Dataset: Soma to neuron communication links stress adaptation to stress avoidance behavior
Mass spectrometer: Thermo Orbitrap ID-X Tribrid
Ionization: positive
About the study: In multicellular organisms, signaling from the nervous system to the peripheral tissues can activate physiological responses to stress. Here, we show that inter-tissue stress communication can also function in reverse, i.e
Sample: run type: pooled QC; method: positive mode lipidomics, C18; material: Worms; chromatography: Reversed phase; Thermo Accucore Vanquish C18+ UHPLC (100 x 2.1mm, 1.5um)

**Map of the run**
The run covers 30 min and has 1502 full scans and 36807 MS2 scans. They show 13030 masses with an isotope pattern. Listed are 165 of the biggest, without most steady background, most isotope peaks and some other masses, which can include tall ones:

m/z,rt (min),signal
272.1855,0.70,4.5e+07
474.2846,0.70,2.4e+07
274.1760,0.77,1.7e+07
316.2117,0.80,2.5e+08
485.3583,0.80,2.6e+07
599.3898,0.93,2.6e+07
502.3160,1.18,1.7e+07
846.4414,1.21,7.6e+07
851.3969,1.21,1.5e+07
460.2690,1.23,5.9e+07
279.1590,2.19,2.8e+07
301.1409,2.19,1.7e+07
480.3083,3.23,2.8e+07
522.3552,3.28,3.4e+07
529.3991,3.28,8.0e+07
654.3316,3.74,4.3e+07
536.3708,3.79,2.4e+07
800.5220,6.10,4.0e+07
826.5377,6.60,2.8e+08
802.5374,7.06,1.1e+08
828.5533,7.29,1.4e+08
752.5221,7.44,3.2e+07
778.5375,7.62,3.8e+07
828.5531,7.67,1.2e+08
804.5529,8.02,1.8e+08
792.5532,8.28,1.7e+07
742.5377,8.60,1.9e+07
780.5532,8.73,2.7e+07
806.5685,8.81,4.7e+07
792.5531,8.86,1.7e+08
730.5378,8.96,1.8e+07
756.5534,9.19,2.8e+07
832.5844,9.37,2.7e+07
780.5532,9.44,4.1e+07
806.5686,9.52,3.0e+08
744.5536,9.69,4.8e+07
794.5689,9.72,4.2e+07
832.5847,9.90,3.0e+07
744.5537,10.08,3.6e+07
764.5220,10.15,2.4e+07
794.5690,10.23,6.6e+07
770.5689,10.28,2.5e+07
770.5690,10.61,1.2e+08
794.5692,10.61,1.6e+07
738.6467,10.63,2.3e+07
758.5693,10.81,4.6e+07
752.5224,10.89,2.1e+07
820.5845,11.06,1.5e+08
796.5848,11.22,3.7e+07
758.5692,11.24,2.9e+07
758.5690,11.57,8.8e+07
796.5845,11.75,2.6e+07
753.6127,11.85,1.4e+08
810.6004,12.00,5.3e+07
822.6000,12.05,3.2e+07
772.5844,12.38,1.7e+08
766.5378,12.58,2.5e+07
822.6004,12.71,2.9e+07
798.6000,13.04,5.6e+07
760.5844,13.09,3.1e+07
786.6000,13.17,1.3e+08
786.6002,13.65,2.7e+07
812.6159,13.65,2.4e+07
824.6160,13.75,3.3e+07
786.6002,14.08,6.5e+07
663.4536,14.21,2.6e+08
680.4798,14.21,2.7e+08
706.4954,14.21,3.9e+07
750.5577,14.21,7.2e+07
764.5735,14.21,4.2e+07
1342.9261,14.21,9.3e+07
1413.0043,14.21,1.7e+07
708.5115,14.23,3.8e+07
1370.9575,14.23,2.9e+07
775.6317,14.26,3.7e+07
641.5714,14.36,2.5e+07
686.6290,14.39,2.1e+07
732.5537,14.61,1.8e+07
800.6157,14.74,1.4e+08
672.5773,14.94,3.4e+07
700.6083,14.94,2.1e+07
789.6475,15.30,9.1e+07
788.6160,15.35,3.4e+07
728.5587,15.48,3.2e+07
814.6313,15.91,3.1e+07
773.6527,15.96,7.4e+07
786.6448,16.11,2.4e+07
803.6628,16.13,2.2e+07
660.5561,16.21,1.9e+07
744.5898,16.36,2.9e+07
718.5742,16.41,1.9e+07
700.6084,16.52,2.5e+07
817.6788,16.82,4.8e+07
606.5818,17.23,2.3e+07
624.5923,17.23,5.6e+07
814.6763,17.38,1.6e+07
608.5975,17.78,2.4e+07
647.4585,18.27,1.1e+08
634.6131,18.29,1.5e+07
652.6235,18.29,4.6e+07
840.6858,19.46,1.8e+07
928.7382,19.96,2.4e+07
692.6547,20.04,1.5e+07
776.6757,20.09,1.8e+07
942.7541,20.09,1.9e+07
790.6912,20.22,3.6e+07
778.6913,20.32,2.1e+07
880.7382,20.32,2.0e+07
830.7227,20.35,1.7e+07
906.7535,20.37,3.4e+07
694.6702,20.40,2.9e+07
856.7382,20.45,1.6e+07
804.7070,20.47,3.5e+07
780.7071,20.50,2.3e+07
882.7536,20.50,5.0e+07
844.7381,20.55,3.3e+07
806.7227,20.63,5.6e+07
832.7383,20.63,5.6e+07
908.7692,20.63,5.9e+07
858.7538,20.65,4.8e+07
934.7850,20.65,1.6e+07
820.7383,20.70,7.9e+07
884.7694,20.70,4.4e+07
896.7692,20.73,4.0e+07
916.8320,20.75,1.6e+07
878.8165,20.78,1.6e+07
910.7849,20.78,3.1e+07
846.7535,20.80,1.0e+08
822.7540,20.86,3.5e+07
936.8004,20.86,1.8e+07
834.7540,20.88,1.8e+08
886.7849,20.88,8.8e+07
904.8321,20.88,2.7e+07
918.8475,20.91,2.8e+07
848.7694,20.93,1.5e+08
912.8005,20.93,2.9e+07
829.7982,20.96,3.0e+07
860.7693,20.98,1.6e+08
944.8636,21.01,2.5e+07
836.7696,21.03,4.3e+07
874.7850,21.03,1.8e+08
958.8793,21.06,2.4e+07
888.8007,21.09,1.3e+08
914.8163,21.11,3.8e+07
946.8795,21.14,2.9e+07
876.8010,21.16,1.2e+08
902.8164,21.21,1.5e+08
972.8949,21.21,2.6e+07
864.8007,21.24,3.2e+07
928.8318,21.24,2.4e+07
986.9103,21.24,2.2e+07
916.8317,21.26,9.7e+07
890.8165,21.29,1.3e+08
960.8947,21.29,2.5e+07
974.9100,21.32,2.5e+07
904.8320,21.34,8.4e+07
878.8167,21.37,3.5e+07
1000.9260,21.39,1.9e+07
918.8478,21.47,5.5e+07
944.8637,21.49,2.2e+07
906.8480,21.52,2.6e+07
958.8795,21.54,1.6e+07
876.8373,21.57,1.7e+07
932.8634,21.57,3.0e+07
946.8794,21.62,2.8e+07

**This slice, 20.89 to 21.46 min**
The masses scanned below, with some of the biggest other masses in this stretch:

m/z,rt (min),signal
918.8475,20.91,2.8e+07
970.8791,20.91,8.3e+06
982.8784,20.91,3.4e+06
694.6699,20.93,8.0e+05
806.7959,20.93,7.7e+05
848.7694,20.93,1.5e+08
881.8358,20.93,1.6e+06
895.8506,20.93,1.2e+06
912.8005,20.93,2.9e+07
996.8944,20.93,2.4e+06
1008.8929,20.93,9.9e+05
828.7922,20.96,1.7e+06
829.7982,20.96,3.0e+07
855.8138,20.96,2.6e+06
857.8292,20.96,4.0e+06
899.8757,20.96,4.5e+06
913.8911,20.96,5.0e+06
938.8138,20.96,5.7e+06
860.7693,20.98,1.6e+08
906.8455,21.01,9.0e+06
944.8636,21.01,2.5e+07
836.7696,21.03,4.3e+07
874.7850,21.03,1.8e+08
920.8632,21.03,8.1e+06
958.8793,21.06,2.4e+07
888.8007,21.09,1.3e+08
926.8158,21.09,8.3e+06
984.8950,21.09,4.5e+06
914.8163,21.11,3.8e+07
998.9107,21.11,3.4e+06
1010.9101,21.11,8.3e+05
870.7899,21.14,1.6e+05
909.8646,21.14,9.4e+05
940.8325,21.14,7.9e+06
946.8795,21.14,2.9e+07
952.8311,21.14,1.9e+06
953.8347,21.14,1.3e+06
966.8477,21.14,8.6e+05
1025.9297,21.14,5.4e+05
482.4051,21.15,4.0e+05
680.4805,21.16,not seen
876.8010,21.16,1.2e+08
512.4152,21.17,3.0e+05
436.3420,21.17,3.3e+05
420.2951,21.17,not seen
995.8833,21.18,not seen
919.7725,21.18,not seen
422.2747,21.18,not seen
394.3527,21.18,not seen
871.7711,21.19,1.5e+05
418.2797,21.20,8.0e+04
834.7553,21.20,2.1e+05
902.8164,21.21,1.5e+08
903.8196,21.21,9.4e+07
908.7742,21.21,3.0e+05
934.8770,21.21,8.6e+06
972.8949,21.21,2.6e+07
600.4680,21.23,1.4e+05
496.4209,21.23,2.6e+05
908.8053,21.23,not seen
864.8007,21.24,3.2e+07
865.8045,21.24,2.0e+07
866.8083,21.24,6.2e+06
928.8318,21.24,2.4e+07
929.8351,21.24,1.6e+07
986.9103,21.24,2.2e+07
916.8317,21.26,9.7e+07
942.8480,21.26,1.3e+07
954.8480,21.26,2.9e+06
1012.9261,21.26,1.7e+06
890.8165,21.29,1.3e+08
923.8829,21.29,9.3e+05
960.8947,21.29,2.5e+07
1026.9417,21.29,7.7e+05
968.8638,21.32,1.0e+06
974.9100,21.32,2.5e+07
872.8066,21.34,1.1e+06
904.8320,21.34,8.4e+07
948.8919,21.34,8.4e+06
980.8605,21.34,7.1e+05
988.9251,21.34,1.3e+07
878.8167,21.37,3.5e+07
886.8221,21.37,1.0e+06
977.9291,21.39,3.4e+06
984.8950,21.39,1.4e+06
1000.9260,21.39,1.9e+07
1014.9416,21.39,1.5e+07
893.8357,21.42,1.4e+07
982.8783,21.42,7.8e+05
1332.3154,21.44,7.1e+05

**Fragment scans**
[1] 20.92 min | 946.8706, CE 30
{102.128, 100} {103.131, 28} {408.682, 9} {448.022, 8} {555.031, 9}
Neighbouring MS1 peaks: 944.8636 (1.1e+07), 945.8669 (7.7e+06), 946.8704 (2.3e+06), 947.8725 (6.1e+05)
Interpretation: Ion formula probably C60H114NO6+. The selected precursor is its M+2 isotope peak.

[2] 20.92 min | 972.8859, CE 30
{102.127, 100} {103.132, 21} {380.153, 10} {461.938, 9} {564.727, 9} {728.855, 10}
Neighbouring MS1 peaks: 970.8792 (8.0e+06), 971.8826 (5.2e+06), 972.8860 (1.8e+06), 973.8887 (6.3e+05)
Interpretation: Ion formula probably C62H116NO6+. The selected precursor is its M+2 isotope peak.

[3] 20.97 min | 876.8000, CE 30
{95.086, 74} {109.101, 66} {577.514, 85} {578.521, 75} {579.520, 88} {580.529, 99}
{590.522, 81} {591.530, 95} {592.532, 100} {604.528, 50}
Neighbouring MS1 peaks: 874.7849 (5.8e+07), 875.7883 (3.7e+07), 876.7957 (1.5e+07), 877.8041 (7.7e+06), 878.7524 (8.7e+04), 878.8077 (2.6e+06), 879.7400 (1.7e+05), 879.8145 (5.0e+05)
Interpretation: Composition C55H106NO6+; not identified further.

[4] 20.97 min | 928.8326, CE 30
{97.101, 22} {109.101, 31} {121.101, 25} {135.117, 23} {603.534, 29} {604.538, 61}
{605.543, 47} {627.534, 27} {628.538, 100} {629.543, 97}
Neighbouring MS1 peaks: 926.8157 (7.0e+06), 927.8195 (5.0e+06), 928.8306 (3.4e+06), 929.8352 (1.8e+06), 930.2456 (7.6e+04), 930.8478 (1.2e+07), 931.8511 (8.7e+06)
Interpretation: Composition C59H110NO6+; not identified further.

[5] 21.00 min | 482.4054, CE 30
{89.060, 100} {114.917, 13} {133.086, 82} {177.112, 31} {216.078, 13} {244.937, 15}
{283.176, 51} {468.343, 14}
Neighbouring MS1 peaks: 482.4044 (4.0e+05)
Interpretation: Tentatively CCCCCCCCCCCCCOCCOCCOCCOCCOCCOCCO or a related isomer (C25H52O7, [M+NH4]+). Likely class: Organooxygen compounds.
Peak assignments:
- 283.176 C12H27O7+
Ranked candidates for C25H52O7 [M+NH4]+:
- CCCCCCCCCCCCCOCCOCCOCCOCCOCCOCCO 31%
- something else 69%

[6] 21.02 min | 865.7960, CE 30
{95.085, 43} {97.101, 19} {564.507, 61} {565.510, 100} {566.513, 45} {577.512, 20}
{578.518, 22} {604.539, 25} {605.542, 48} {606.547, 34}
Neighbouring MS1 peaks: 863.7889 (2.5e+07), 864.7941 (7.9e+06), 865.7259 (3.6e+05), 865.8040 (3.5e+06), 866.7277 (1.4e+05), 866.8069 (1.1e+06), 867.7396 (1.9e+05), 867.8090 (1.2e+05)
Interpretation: Composition C53H105N2O6+; not identified further. Another ion of the same compound would help confirm this.

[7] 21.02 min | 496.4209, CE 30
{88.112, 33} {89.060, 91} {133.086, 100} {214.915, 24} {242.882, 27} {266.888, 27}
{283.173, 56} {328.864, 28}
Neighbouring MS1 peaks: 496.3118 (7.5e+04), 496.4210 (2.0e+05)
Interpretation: Ion formula probably C26H58NO7+.

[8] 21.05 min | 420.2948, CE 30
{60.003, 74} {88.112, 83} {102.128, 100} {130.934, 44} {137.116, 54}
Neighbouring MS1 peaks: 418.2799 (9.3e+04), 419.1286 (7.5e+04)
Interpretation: Ion formula probably C21H42NO7+. Another ion of the same compound would help confirm this.
Peak assignments:
- 88.112 C5H14N+
- 102.128 C6H16N+

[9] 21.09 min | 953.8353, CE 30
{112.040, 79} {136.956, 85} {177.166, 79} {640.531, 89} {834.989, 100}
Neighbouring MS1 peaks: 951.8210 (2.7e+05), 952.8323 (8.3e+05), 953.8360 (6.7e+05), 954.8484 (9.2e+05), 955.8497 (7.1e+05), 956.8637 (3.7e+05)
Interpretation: Composition C61H110NO6+; not identified further. The selected precursor is its M+1 isotope peak.

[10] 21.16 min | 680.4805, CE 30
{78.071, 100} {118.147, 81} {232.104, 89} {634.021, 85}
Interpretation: Ion formula probably C42H67NO4P+. Another ion of the same compound would help confirm this. Some main peaks are unassigned, so the spectrum may be mixed.

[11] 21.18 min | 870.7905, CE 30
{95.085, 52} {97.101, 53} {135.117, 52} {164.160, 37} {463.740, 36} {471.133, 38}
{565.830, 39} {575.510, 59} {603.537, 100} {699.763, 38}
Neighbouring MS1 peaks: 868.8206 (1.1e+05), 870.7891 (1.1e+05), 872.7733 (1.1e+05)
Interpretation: Ion formula probably C56H104NO5+. Another ion of the same compound would help confirm this.

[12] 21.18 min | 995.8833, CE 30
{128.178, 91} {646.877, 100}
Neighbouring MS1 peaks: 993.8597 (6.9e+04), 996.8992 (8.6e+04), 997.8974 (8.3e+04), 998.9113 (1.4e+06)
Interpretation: Ion formula probably C64H116NO6+. The selected precursor is its M+1 isotope peak.

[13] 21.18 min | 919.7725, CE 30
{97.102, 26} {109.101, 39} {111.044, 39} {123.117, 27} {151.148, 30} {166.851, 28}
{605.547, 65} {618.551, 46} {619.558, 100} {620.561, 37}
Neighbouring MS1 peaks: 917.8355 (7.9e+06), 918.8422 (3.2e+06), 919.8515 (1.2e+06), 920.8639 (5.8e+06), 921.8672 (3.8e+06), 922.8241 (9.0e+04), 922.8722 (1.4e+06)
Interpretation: Composition C58H104NaO6+; not identified further. Another ion of the same compound would help confirm this.
Peak assignments:
- 97.102 C7H13+
- 109.101 C8H13+
- 111.044 C6H7O2+
- 123.117 C9H15+
- 151.148 C11H19+
- 605.547 C37H74NaO4+

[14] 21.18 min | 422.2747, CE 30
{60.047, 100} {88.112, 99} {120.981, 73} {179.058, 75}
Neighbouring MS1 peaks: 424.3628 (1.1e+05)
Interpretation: Ion formula probably C20H40NO8+. Another ion of the same compound would help confirm this.
Peak assignments:
- 88.112 C5H14N+
- 179.058 C9H9NO3+•

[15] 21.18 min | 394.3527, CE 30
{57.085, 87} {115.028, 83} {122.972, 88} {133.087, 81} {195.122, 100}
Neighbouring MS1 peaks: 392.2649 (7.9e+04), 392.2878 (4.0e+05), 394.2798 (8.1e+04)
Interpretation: Ion formula probably C21H48NO5+. Some main peaks are unassigned, so the spectrum may be mixed.

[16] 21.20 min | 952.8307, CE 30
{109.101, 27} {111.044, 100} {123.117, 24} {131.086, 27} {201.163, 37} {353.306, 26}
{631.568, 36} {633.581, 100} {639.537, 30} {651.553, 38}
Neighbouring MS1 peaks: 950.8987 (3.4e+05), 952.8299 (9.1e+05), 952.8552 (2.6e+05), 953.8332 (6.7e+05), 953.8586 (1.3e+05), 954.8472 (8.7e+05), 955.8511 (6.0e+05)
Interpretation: Ion formula probably C61H110NO6+.
Peak assignments:
- 109.101 C8H13+
- 111.044 C6H7O2+
- 123.117 C9H15+
- 131.086 C10H11+
- 201.163 C15H21+
- 353.306 C25H39N+•
- 631.568 C44H73NO+•
- 633.581 C41H77O4+
- 651.553 C40H75O6+

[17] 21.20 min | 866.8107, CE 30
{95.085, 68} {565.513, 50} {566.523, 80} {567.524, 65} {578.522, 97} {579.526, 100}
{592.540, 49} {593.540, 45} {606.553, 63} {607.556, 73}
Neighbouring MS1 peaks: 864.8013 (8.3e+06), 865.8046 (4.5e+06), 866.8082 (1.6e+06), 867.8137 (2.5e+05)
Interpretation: Ion formula probably C54H106NO6+. The selected precursor is its M+2 isotope peak.

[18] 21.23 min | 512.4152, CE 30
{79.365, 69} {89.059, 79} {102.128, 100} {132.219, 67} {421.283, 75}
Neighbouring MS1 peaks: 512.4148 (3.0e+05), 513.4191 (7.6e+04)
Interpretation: Composition C26H58NO8+; not identified further. A better scan would help confirm this. Some main peaks are unassigned, so the spectrum may be mixed.

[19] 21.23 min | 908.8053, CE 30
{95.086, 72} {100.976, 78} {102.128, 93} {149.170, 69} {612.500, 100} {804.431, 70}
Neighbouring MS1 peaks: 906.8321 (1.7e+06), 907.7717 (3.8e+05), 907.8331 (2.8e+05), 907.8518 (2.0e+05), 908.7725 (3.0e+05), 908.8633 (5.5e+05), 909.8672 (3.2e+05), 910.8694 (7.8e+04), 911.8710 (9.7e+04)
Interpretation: Ion formula probably C59H106NO5+. Another ion of the same compound would help confirm this.

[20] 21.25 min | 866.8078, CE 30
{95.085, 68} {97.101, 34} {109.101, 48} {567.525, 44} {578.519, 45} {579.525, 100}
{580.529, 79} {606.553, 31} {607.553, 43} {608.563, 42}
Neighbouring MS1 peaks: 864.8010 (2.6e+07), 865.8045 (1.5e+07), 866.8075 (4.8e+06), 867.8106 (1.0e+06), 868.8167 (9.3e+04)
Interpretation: Ion formula probably C54H106NO6+. The selected precursor is its M+2 isotope peak.

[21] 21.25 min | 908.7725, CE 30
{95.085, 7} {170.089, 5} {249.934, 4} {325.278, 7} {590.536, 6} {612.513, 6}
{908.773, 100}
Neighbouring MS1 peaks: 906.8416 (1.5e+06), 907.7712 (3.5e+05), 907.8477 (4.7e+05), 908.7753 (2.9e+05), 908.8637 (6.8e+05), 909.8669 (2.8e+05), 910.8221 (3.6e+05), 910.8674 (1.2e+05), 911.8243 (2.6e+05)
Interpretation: Ion formula probably C57H104NaO6+. The selected precursor is its M+1 isotope peak. The spectrum may be mixed.

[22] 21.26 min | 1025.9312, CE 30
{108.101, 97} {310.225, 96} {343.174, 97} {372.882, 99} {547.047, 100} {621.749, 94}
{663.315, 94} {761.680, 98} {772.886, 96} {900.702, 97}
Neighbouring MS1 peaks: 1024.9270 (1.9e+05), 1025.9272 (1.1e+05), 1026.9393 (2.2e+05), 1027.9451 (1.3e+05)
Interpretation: Ion formula probably C66H122NO6+. The selected precursor is its M+1 isotope peak.

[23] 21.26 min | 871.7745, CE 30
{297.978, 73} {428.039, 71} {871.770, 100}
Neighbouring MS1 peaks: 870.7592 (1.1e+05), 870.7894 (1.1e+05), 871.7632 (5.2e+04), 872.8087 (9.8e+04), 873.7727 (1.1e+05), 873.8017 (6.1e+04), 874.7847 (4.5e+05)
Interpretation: Ion formula probably C56H103O6+. A better scan would help confirm this. Some main peaks are unassigned, so the spectrum may be mixed.

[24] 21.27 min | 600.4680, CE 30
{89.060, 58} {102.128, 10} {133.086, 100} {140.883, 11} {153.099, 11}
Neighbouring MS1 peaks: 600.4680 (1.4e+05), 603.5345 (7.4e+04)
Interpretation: Tentatively Polidocanol, CCCCCCCCCCCCOCCOCCOCCOCCOCCOCCOCCOCCOCCO or a related isomer (C30H62O10, [M+NH4]+). Likely class: Organooxygen compounds.
Peak assignments:
- 89.060 C4H9O2+
- 133.086 C6H13O3+
Ranked candidates for C30H62O10 [M+NH4]+:
- Polidocanol, CCCCCCCCCCCCOCCOCCOCCOCCOCCOCCOCCOCCOCCO 32%
- CCCCCCOCCOCCOCCOCCOCCOCCOCCOCCOCCOCCCCCC 8%
- CCCCCCCOCCOCCOCCOCCOCCOCCOCCOCCOCCOCCCCC 7%
- something else 53%

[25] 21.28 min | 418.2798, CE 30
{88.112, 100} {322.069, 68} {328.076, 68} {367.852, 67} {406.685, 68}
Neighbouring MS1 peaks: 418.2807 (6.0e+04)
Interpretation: Ion formula probably C21H40NO7+. Another ion of the same compound would help confirm this. Some main peaks are unassigned, so the spectrum may be mixed.

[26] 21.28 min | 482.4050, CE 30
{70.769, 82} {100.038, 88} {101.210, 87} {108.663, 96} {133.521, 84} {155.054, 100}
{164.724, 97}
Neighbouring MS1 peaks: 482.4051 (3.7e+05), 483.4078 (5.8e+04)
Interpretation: Composition C25H56NO7+; not identified further. A better scan would help confirm this. Some main peaks are unassigned, so the spectrum may be mixed.

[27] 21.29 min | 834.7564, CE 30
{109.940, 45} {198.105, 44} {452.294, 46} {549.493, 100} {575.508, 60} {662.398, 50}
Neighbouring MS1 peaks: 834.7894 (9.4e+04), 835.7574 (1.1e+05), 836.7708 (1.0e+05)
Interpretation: Ion formula probably C52H100NO6+. A better scan would help confirm this.

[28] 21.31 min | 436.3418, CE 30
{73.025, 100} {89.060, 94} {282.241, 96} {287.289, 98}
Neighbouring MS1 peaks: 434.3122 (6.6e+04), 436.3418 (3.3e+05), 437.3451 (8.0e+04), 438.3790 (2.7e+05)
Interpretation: Composition C26H46NO4+; not identified further. A better scan would help confirm this. Some main peaks are unassigned, so the spectrum may be mixed.

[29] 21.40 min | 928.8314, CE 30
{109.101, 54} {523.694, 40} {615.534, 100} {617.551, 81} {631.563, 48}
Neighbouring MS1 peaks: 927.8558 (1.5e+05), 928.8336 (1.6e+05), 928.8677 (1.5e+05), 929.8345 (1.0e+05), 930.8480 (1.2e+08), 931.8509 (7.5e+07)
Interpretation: Lipid: TG 56:4 (C59H106O6, [M+NH4]+).
Peak assignments:
- 109.101 C8H13+
- 615.534 C40H71O4+
- 617.551 C40H73O4+
- 631.563 C41H75O4+

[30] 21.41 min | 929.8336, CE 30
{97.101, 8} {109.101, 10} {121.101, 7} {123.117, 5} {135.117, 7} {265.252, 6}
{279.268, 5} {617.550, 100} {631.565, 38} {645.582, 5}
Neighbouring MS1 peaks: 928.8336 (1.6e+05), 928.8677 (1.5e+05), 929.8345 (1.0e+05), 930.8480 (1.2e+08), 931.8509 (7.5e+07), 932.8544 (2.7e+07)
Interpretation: Ion formula probably C59H110NO6+.

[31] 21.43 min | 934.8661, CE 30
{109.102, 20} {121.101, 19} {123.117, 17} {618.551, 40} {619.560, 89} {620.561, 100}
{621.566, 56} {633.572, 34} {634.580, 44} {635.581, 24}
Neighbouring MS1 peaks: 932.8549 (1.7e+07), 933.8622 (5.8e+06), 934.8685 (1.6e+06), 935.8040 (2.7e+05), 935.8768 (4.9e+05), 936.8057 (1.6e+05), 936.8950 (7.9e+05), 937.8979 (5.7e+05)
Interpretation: By mass alone: 123.117 C9H15+, 121.101 C9H13+. No confident formula. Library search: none.

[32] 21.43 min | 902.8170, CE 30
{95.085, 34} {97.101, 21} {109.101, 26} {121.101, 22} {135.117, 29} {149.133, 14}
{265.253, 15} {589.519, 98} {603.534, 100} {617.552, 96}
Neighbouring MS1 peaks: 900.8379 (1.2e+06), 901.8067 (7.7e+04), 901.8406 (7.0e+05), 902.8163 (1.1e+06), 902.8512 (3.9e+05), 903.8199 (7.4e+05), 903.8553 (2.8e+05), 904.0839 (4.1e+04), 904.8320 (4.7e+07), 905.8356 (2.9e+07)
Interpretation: Lipid: TG 54:3 (C57H104O6, [M+NH4]+).
Peak assignments:
- 95.085 C7H11+
- 97.101 C7H13+
- 109.101 C8H13+
- 121.101 C9H13+
- 135.117 C10H15+
- 149.133 C11H17+
- 265.253 C18H33O+
- 589.519 C38H69O4+
- 603.534 C39H71O4+

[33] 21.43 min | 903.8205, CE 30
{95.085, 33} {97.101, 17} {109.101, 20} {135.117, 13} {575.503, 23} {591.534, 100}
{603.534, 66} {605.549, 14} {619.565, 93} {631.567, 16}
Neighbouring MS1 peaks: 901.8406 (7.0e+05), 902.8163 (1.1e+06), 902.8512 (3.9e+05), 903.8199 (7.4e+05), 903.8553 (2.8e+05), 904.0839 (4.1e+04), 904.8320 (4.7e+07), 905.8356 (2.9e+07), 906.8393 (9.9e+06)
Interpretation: Ion formula probably C57H108NO6+.

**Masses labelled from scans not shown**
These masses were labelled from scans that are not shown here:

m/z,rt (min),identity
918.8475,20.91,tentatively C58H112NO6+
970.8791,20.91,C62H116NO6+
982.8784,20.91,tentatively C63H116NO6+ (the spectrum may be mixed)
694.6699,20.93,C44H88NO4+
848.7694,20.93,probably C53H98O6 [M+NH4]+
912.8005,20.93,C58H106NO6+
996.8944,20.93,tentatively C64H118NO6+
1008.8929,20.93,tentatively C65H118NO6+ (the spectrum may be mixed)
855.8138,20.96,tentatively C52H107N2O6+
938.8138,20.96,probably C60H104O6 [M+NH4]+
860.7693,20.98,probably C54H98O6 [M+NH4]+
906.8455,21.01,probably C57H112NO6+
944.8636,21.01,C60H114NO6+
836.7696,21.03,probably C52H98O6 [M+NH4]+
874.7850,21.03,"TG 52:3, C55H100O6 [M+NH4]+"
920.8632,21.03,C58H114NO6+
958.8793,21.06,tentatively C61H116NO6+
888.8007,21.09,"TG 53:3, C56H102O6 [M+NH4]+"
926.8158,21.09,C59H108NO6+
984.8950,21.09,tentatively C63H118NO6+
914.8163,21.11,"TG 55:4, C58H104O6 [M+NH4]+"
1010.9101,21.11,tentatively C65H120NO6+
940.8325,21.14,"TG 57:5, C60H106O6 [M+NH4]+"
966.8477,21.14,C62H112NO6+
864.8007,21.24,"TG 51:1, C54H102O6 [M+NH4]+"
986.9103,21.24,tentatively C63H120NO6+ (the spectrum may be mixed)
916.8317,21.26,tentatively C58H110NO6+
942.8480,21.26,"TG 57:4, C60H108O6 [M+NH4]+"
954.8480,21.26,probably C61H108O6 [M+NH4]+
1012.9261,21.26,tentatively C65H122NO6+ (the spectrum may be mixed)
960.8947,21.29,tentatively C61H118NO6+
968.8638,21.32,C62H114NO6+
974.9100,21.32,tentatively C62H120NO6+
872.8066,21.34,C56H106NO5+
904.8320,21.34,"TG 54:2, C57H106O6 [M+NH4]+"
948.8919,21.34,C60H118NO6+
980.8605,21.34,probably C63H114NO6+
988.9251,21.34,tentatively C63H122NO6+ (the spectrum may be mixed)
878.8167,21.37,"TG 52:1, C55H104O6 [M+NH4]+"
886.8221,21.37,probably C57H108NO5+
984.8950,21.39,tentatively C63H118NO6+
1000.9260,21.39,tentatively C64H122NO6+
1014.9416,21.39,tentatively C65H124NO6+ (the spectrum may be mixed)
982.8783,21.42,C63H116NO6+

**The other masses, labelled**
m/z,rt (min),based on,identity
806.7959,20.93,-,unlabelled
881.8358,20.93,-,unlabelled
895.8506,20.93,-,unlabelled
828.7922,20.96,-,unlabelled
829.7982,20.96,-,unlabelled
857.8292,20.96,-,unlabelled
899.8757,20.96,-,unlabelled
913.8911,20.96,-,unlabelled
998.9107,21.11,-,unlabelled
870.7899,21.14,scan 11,tentatively C56H104NO5+
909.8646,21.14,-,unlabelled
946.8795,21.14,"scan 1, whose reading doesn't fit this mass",unlabelled
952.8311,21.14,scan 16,tentatively C61H110NO6+
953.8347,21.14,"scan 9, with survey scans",probably an isotope peak of 952.8311
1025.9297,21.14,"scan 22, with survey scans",probably an isotope peak of 1024.9252
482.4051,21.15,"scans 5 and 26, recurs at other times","tentatively CCCCCCCCCCCCCOCCOCCOCCOCCOCCOCCO or an isomer, C25H52O7 [M+NH4]+, usually a lab contaminant (perhaps background, or a peak's tail)"
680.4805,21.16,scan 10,"tentatively C42H67NO4P+ (the spectrum may be mixed) (not in the survey scan, so doubtful)"
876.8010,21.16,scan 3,probably C55H106NO6+
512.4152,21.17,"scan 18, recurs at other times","probably C26H58NO8+ (the spectrum may be mixed) (perhaps background, or a peak's tail)"
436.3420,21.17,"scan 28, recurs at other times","probably C26H46NO4+ (the spectrum may be mixed) (perhaps background, or a peak's tail)"
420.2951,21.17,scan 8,"tentatively C21H42NO7+ (not in the survey scan, so doubtful)"
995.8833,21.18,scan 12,"perhaps an isotope peak of C64H116NO6+ (not in the survey scan, so doubtful)"
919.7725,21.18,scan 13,"probably C58H104NaO6+ (not in the survey scan, so doubtful)"
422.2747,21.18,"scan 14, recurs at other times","tentatively C20H40NO8+ (not in the survey scan, so doubtful) (perhaps background, or a peak's tail)"
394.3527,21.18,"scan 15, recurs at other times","tentatively C21H48NO5+ (the spectrum may be mixed) (not in the survey scan, so doubtful) (perhaps background, or a peak's tail)"
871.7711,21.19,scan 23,tentatively C56H103O6+ (the spectrum may be mixed)
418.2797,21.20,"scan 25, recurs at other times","tentatively C21H40NO7+ (the spectrum may be mixed) (perhaps background, or a peak's tail)"
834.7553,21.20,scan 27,tentatively C52H100NO6+
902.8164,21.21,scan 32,"TG 54:3, C57H104O6 [M+NH4]+"
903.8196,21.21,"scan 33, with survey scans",probably an isotope peak of 902.8164
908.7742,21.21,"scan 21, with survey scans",probably an isotope peak of 907.7716
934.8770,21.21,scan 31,unlabelled
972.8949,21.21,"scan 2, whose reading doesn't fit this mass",unlabelled
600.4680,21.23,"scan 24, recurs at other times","tentatively Polidocanol or an isomer, C30H62O10 [M+NH4]+, usually a lab contaminant (perhaps background, or a peak's tail)"
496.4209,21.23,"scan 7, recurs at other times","tentatively C26H58NO7+ (perhaps background, or a peak's tail)"
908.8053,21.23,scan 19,"tentatively C59H106NO5+ (not in the survey scan, so doubtful)"
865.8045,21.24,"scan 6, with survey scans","probably an isotope peak of 864.8007, and not the ion that its scan alone suggests"
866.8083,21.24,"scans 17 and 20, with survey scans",probably an isotope peak of 864.8007
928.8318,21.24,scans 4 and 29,"TG 56:4, C59H106O6 [M+NH4]+"
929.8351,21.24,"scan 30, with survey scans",probably an isotope peak of 928.8318
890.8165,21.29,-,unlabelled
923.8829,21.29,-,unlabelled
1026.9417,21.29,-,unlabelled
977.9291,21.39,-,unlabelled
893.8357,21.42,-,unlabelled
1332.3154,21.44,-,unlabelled